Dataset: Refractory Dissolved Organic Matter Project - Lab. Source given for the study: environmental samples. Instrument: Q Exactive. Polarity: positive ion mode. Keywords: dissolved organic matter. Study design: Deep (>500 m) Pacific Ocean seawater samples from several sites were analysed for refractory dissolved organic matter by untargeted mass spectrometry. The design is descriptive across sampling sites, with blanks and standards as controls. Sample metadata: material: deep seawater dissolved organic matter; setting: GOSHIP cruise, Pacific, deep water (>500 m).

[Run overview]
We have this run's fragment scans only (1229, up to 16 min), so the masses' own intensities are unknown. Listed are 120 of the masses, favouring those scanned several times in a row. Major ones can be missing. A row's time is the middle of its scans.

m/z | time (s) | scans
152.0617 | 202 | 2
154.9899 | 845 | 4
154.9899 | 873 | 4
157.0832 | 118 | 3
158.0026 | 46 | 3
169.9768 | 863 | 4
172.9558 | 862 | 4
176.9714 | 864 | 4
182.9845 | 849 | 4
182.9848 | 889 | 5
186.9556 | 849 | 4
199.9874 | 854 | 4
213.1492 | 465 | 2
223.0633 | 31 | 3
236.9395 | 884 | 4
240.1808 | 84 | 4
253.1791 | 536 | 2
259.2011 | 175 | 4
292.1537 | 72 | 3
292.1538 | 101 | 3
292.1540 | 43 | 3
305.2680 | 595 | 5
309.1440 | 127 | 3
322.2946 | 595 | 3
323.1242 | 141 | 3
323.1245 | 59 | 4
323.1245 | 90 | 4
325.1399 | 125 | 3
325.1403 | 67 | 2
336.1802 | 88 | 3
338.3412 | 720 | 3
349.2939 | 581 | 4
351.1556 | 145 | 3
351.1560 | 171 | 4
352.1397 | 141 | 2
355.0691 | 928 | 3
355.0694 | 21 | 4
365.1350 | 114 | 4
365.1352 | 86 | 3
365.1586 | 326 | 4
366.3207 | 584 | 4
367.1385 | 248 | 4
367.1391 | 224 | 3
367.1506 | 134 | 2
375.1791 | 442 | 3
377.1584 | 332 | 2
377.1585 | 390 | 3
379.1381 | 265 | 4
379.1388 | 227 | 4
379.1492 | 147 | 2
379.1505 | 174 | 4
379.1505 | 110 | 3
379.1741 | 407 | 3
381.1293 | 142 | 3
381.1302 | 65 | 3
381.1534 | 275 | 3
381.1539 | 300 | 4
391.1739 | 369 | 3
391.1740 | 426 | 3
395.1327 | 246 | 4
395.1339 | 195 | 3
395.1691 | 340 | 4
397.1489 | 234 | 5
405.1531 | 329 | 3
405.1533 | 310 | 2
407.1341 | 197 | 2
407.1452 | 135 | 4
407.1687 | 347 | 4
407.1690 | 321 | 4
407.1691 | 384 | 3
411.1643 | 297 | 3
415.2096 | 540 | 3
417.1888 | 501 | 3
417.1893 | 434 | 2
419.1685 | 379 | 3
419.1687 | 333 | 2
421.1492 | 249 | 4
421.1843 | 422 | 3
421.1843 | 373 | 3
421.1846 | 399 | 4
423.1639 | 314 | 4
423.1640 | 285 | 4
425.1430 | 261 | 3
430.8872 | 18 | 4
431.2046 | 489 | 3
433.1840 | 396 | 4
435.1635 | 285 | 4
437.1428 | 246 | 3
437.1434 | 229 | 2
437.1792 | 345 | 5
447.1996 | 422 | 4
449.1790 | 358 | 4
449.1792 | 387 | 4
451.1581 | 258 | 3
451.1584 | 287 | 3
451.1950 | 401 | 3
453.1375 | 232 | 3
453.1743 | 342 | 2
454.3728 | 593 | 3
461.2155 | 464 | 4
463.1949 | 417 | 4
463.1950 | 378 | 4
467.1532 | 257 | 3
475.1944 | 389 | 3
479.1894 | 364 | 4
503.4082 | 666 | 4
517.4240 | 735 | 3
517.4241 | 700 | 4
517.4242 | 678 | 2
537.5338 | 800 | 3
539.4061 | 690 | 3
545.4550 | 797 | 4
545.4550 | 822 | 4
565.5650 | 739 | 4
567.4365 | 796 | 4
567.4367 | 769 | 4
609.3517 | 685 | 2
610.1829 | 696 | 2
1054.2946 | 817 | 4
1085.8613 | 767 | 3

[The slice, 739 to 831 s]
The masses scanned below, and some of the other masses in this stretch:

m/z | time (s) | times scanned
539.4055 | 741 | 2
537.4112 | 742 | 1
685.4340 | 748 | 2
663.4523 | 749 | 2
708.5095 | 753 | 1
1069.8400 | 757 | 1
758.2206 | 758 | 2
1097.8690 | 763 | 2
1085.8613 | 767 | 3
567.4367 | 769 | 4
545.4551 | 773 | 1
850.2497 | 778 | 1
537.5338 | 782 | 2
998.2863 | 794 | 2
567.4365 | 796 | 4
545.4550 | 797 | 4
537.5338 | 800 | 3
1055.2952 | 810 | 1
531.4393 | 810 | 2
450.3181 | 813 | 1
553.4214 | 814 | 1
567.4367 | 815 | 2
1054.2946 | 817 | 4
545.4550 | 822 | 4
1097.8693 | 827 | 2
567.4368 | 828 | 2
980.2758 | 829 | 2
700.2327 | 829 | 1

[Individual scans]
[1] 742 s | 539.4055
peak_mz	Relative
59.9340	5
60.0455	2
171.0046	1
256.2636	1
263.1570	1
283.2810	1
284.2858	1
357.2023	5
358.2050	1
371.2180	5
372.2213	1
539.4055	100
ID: Ion C33H56NaO4+, likely [M+Na]+ of C33H56O4; structure open. Class: Benzene and substituted derivatives.
Possible structures for C33H56O4 [M+Na]+ (probability):
- 1-O-dodecyl 2-O-tridecyl benzene-1,2-dicarboxylate, CCCCCCCCCCCCCOC(=O)c1ccccc1C(=O)OCCCCCCCCCCCC: 5%
- CCCCCCCCCC(CC)COC(=O)c1ccccc1C(=O)OCC(CC)CCCCCCCC: 5%
- CC(C)CCCCCCCCCCOC(=O)c1ccccc1C(=O)OCCCCCCCCCC(C)C: 3%
- something else: 87%
Peak assignments:
- 539.4055 = C33H56NaO4+ (precursor)
- 371.2180 = C21H32NaO4+
- 357.2023 = C20H30NaO4+

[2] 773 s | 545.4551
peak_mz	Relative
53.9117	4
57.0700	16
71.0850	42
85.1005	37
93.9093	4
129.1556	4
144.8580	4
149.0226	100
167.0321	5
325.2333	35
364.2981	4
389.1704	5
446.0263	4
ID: Composition C35H61O4+; not identified further. Class: Benzene and substituted derivatives.
Peak assignments:
- 149.0226 = C8H5O3+
- 85.1005 = C6H13+
- 71.0850 = C5H11+
- 57.0700 = C4H9+

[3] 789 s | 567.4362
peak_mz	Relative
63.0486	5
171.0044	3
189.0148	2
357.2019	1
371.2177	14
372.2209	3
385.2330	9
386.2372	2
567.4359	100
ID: Tentatively 2-O-tetradecyl 1-O-tridecyl benzene-1,2-dicarboxylate, CCCCCCCCCCCCCCOC(=O)c1ccccc1C(=O)OCCCCCCCCCCCCC or a related isomer (C35H60O4, [M+Na]+). Class: Benzene and substituted derivatives.
Possible structures for C35H60O4 [M+Na]+ (probability):
- 2-O-tetradecyl 1-O-tridecyl benzene-1,2-dicarboxylate, CCCCCCCCCCCCCCOC(=O)c1ccccc1C(=O)OCCCCCCCCCCCCC: 42%
- CC(C)CCCCCCCCCCCOC(=O)c1ccccc1C(=O)OCCCCCCCCCCC(C)C (in silico): 4%
- CCCCCCCCCCC(CC)COC(=O)c1ccccc1C(=O)OCC(CC)CCCCCCCCC (in silico): 4%
- something else: 50%
Peak assignments:
- 567.4359 = C35H60NaO4+ (precursor)
- 385.2330 = C22H34NaO4+
- 371.2177 = C21H32NaO4+
- 357.2019 = C20H30NaO4+
- 189.0148 = C8H6NaO4+

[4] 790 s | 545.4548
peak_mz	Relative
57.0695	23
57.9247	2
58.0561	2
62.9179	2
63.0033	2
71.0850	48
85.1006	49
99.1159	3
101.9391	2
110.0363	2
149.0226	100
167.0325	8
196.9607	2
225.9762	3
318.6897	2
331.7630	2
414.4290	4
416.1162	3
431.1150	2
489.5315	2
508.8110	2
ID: Elutes with scan 3, and the two masses fit one molecule, C35H60O4, as [M+Na]+ there and [M+H]+ here. That would make the ion C35H61O4+.
Peak assignments:
- 167.0325 = C8H7O4+
- 149.0226 = C8H5O3+
- 85.1006 = C6H13+
- 71.0850 = C5H11+
- 57.0695 = C4H9+

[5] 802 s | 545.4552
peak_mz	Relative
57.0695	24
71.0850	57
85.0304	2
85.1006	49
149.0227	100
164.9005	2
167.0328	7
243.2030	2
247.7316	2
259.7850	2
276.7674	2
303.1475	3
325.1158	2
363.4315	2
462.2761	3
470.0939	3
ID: This mass peaks at the same time as that of scan 3, and together they fit one molecule, C35H60O4, as [M+Na]+ there and [M+H]+ here. So this ion is probably C35H61O4+.
Peak assignments:
- 167.0328 = C8H7O4+
- 149.0227 = C8H5O3+
- 85.1006 = C6H13+
- 71.0850 = C5H11+
- 57.0695 = C4H9+

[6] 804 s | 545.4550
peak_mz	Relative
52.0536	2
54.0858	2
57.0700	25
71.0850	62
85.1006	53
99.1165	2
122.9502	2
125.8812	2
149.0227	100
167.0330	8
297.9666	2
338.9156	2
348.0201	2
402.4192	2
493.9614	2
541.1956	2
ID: This mass peaks at the same time as that of scan 3, and the two masses fit one molecule, C35H60O4, as [M+Na]+ there and [M+H]+ here. So this ion is probably C35H61O4+.
Peak assignments:
- 167.0330 = C8H7O4+
- 149.0227 = C8H5O3+
- 85.1006 = C6H13+
- 71.0850 = C5H11+
- 57.0700 = C4H9+

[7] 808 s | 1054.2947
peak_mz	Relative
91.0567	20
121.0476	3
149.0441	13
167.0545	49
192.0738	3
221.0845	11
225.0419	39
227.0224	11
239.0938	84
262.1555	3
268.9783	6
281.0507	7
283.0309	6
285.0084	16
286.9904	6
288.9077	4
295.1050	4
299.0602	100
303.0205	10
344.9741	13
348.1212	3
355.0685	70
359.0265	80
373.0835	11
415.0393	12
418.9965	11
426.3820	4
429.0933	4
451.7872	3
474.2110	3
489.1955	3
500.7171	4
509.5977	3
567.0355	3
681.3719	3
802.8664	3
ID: Reads as siloxane background ion.

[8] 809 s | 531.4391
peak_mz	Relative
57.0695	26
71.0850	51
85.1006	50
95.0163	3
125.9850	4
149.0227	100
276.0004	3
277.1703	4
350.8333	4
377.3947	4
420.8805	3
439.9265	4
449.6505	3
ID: Tentative composition C34H59O4+. Class: Benzene and substituted derivatives.
Peak assignments:
- 149.0227 = C8H5O3+
- 85.1006 = C6H13+
- 71.0850 = C5H11+
- 57.0695 = C4H9+

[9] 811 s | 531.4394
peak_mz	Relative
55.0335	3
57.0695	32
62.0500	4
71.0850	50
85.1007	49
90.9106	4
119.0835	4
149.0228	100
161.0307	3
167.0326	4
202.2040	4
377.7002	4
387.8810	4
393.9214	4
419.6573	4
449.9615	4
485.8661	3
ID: Tentative composition C34H59O4+. Class: Benzene and substituted derivatives.
Peak assignments:
- 167.0326 = C8H7O4+
- 149.0228 = C8H5O3+
- 85.1007 = C6H13+
- 71.0850 = C5H11+
- 57.0695 = C4H9+

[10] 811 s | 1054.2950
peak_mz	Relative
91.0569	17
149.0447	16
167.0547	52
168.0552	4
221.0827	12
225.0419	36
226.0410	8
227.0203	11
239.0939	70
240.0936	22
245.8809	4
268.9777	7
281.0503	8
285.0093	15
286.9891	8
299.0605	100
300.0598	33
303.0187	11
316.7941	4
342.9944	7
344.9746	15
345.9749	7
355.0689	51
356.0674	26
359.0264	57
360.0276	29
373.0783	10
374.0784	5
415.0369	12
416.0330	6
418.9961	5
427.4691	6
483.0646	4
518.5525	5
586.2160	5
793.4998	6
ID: Reads as siloxane background ion.

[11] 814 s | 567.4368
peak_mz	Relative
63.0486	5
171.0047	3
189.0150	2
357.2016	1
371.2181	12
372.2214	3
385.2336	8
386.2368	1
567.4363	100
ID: Tentatively 2-O-tetradecyl 1-O-tridecyl benzene-1,2-dicarboxylate, CCCCCCCCCCCCCCOC(=O)c1ccccc1C(=O)OCCCCCCCCCCCCC or a related isomer (C35H60O4, [M+Na]+). Class: Benzene and substituted derivatives.
Possible structures for C35H60O4 [M+Na]+ (probability):
- 2-O-tetradecyl 1-O-tridecyl benzene-1,2-dicarboxylate, CCCCCCCCCCCCCCOC(=O)c1ccccc1C(=O)OCCCCCCCCCCCCC: 42%
- CC(C)CCCCCCCCCCCOC(=O)c1ccccc1C(=O)OCCCCCCCCCCC(C)C (in silico): 4%
- CCCCCCCCCCC(CC)COC(=O)c1ccccc1C(=O)OCC(CC)CCCCCCCCC (in silico): 4%
- something else: 50%
Peak assignments:
- 567.4363 = C35H60NaO4+ (precursor)
- 385.2336 = C22H34NaO4+
- 371.2181 = C21H32NaO4+
- 357.2016 = C20H30NaO4+
- 189.0150 = C8H6NaO4+

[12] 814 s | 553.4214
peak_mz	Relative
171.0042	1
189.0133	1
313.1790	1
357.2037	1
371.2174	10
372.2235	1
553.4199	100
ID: Tentative composition C34H58NaO4+.
Possible structures for C34H58O4 [M+Na]+ (probability):
- bis(2,4,6,8-tetramethylnonyl) benzene-1,2-dicarboxylate, CC(C)CC(C)CC(C)CC(C)COC(=O)c1ccccc1C(=O)OCC(C)CC(C)CC(C)CC(C)C: 16%
- Ditridecyl phthalate, CCCCCCCCCCCCCOC(=O)c1ccccc1C(=O)OCCCCCCCCCCCCC: 9%
- CCCCCCCCCC(CC)COC(=O)c1ccccc1C(=O)OCC(CC)CCCCCCCCC: 5%
- bis(11-methyldodecyl) benzene-1,2-dicarboxylate, CC(C)CCCCCCCCCCOC(=O)c1ccccc1C(=O)OCCCCCCCCCCC(C)C: 5%
- something else: 65%
Peak assignments:
- 553.4199 = C34H58NaO4+ (precursor)
- 371.2174 = C21H32NaO4+

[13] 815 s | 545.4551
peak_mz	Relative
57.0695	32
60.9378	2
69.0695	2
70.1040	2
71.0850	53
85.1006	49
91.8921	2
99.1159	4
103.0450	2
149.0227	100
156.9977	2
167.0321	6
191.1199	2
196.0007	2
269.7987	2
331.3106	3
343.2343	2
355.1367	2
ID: Composition C35H61O4+; not identified further. Class: Benzene and substituted derivatives.
Peak assignments:
- 167.0321 = C8H7O4+
- 149.0227 = C8H5O3+
- 85.1006 = C6H13+
- 71.0850 = C5H11+
- 57.0695 = C4H9+

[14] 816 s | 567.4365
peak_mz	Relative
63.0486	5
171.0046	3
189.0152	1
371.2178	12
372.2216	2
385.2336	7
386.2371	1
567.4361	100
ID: Tentatively 2-O-tetradecyl 1-O-tridecyl benzene-1,2-dicarboxylate, CCCCCCCCCCCCCCOC(=O)c1ccccc1C(=O)OCCCCCCCCCCCCC or a related isomer (C35H60O4, [M+Na]+). Class: Benzene and substituted derivatives.
Possible structures for C35H60O4 [M+Na]+ (probability):
- 2-O-tetradecyl 1-O-tridecyl benzene-1,2-dicarboxylate, CCCCCCCCCCCCCCOC(=O)c1ccccc1C(=O)OCCCCCCCCCCCCC: 42%
- CC(C)CCCCCCCCCCCOC(=O)c1ccccc1C(=O)OCCCCCCCCCCC(C)C (in silico): 4%
- CCCCCCCCCCC(CC)COC(=O)c1ccccc1C(=O)OCC(CC)CCCCCCCCC (in silico): 4%
- something else: 50%
Peak assignments:
- 567.4361 = C35H60NaO4+ (precursor)
- 385.2336 = C22H34NaO4+
- 371.2178 = C21H32NaO4+
- 189.0152 = C8H6NaO4+

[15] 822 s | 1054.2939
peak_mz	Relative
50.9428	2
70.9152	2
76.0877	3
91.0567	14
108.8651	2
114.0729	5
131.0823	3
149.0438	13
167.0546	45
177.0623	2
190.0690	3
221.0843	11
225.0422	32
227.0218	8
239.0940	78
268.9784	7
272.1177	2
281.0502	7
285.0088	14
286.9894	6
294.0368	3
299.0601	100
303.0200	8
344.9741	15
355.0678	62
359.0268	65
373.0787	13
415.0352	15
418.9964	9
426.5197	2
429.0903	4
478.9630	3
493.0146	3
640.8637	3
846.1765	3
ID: Reads as siloxane background ion.

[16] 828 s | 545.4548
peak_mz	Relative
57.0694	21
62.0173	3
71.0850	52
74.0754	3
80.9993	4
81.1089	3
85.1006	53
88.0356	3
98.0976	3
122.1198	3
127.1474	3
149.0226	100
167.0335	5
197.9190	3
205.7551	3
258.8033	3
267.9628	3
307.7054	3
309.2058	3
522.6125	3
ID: Composition C35H61O4+; not identified further. Class: Benzene and substituted derivatives.
Peak assignments:
- 167.0335 = C8H7O4+
- 149.0226 = C8H5O3+
- 85.1006 = C6H13+
- 71.0850 = C5H11+
- 57.0694 = C4H9+

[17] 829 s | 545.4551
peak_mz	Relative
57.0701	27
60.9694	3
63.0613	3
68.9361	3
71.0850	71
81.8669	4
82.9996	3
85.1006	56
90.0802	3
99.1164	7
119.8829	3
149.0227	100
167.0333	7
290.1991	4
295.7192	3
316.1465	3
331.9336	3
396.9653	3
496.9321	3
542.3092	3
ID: Composition C35H61O4+; not identified further. Class: Benzene and substituted derivatives.
Peak assignments:
- 167.0333 = C8H7O4+
- 149.0227 = C8H5O3+
- 99.1164 = C7H15+
- 85.1006 = C6H13+
- 71.0850 = C5H11+
- 57.0701 = C4H9+

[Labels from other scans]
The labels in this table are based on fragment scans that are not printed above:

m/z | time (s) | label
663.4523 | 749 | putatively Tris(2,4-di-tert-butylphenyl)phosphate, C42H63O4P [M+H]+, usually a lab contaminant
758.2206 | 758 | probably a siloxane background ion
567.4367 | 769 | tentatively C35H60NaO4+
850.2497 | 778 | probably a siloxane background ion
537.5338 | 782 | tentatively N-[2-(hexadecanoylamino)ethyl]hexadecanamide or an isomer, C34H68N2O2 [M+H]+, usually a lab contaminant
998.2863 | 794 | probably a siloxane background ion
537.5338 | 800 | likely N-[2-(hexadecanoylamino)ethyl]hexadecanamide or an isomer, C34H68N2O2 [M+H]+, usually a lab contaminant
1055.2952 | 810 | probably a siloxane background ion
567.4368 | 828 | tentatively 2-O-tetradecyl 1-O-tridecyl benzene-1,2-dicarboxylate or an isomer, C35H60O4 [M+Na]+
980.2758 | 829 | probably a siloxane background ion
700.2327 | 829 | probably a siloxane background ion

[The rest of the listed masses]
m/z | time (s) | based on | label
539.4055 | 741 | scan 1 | probably C33H56O4 [M+Na]+
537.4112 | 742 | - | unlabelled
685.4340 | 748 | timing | probably [M+Na]+ of the molecule that gives 663.4523 (putatively Tris(2,4-di-tert-butylphenyl)phosphate), usually a lab contaminant
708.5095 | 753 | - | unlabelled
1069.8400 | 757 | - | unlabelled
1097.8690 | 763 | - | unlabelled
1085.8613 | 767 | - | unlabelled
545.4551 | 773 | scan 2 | C35H61O4+
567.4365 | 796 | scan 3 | tentatively 2-O-tetradecyl 1-O-tridecyl benzene-1,2-dicarboxylate or an isomer, C35H60O4 [M+Na]+
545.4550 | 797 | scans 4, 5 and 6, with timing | probably [M+H]+ of the molecule that gives 567.4365 (C35H60O4)
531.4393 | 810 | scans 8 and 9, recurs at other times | tentatively C34H59O4+ (perhaps background, or a peak's tail)
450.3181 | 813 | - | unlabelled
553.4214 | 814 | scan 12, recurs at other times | tentatively C34H58NaO4+ (perhaps background, or a peak's tail)
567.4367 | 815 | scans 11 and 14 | tentatively 2-O-tetradecyl 1-O-tridecyl benzene-1,2-dicarboxylate or an isomer, C35H60O4 [M+Na]+
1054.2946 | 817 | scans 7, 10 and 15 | probably a siloxane background ion
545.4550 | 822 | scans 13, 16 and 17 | C35H61O4+
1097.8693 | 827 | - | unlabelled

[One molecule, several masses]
- At 749 s, 2 masses probably come from one molecule, putatively Tris(2,4-di-tert-butylphenyl)phosphate (C42H63O4P), usually a lab contaminant: 663.4523 [M+H]+ and 685.4340 [M+Na]+.
- At 796 s, 2 masses probably come from one molecule, tentatively 2-O-tetradecyl 1-O-tridecyl benzene-1,2-dicarboxylate or an isomer (C35H60O4): 567.4365 [M+Na]+ and 545.4550 [M+H]+.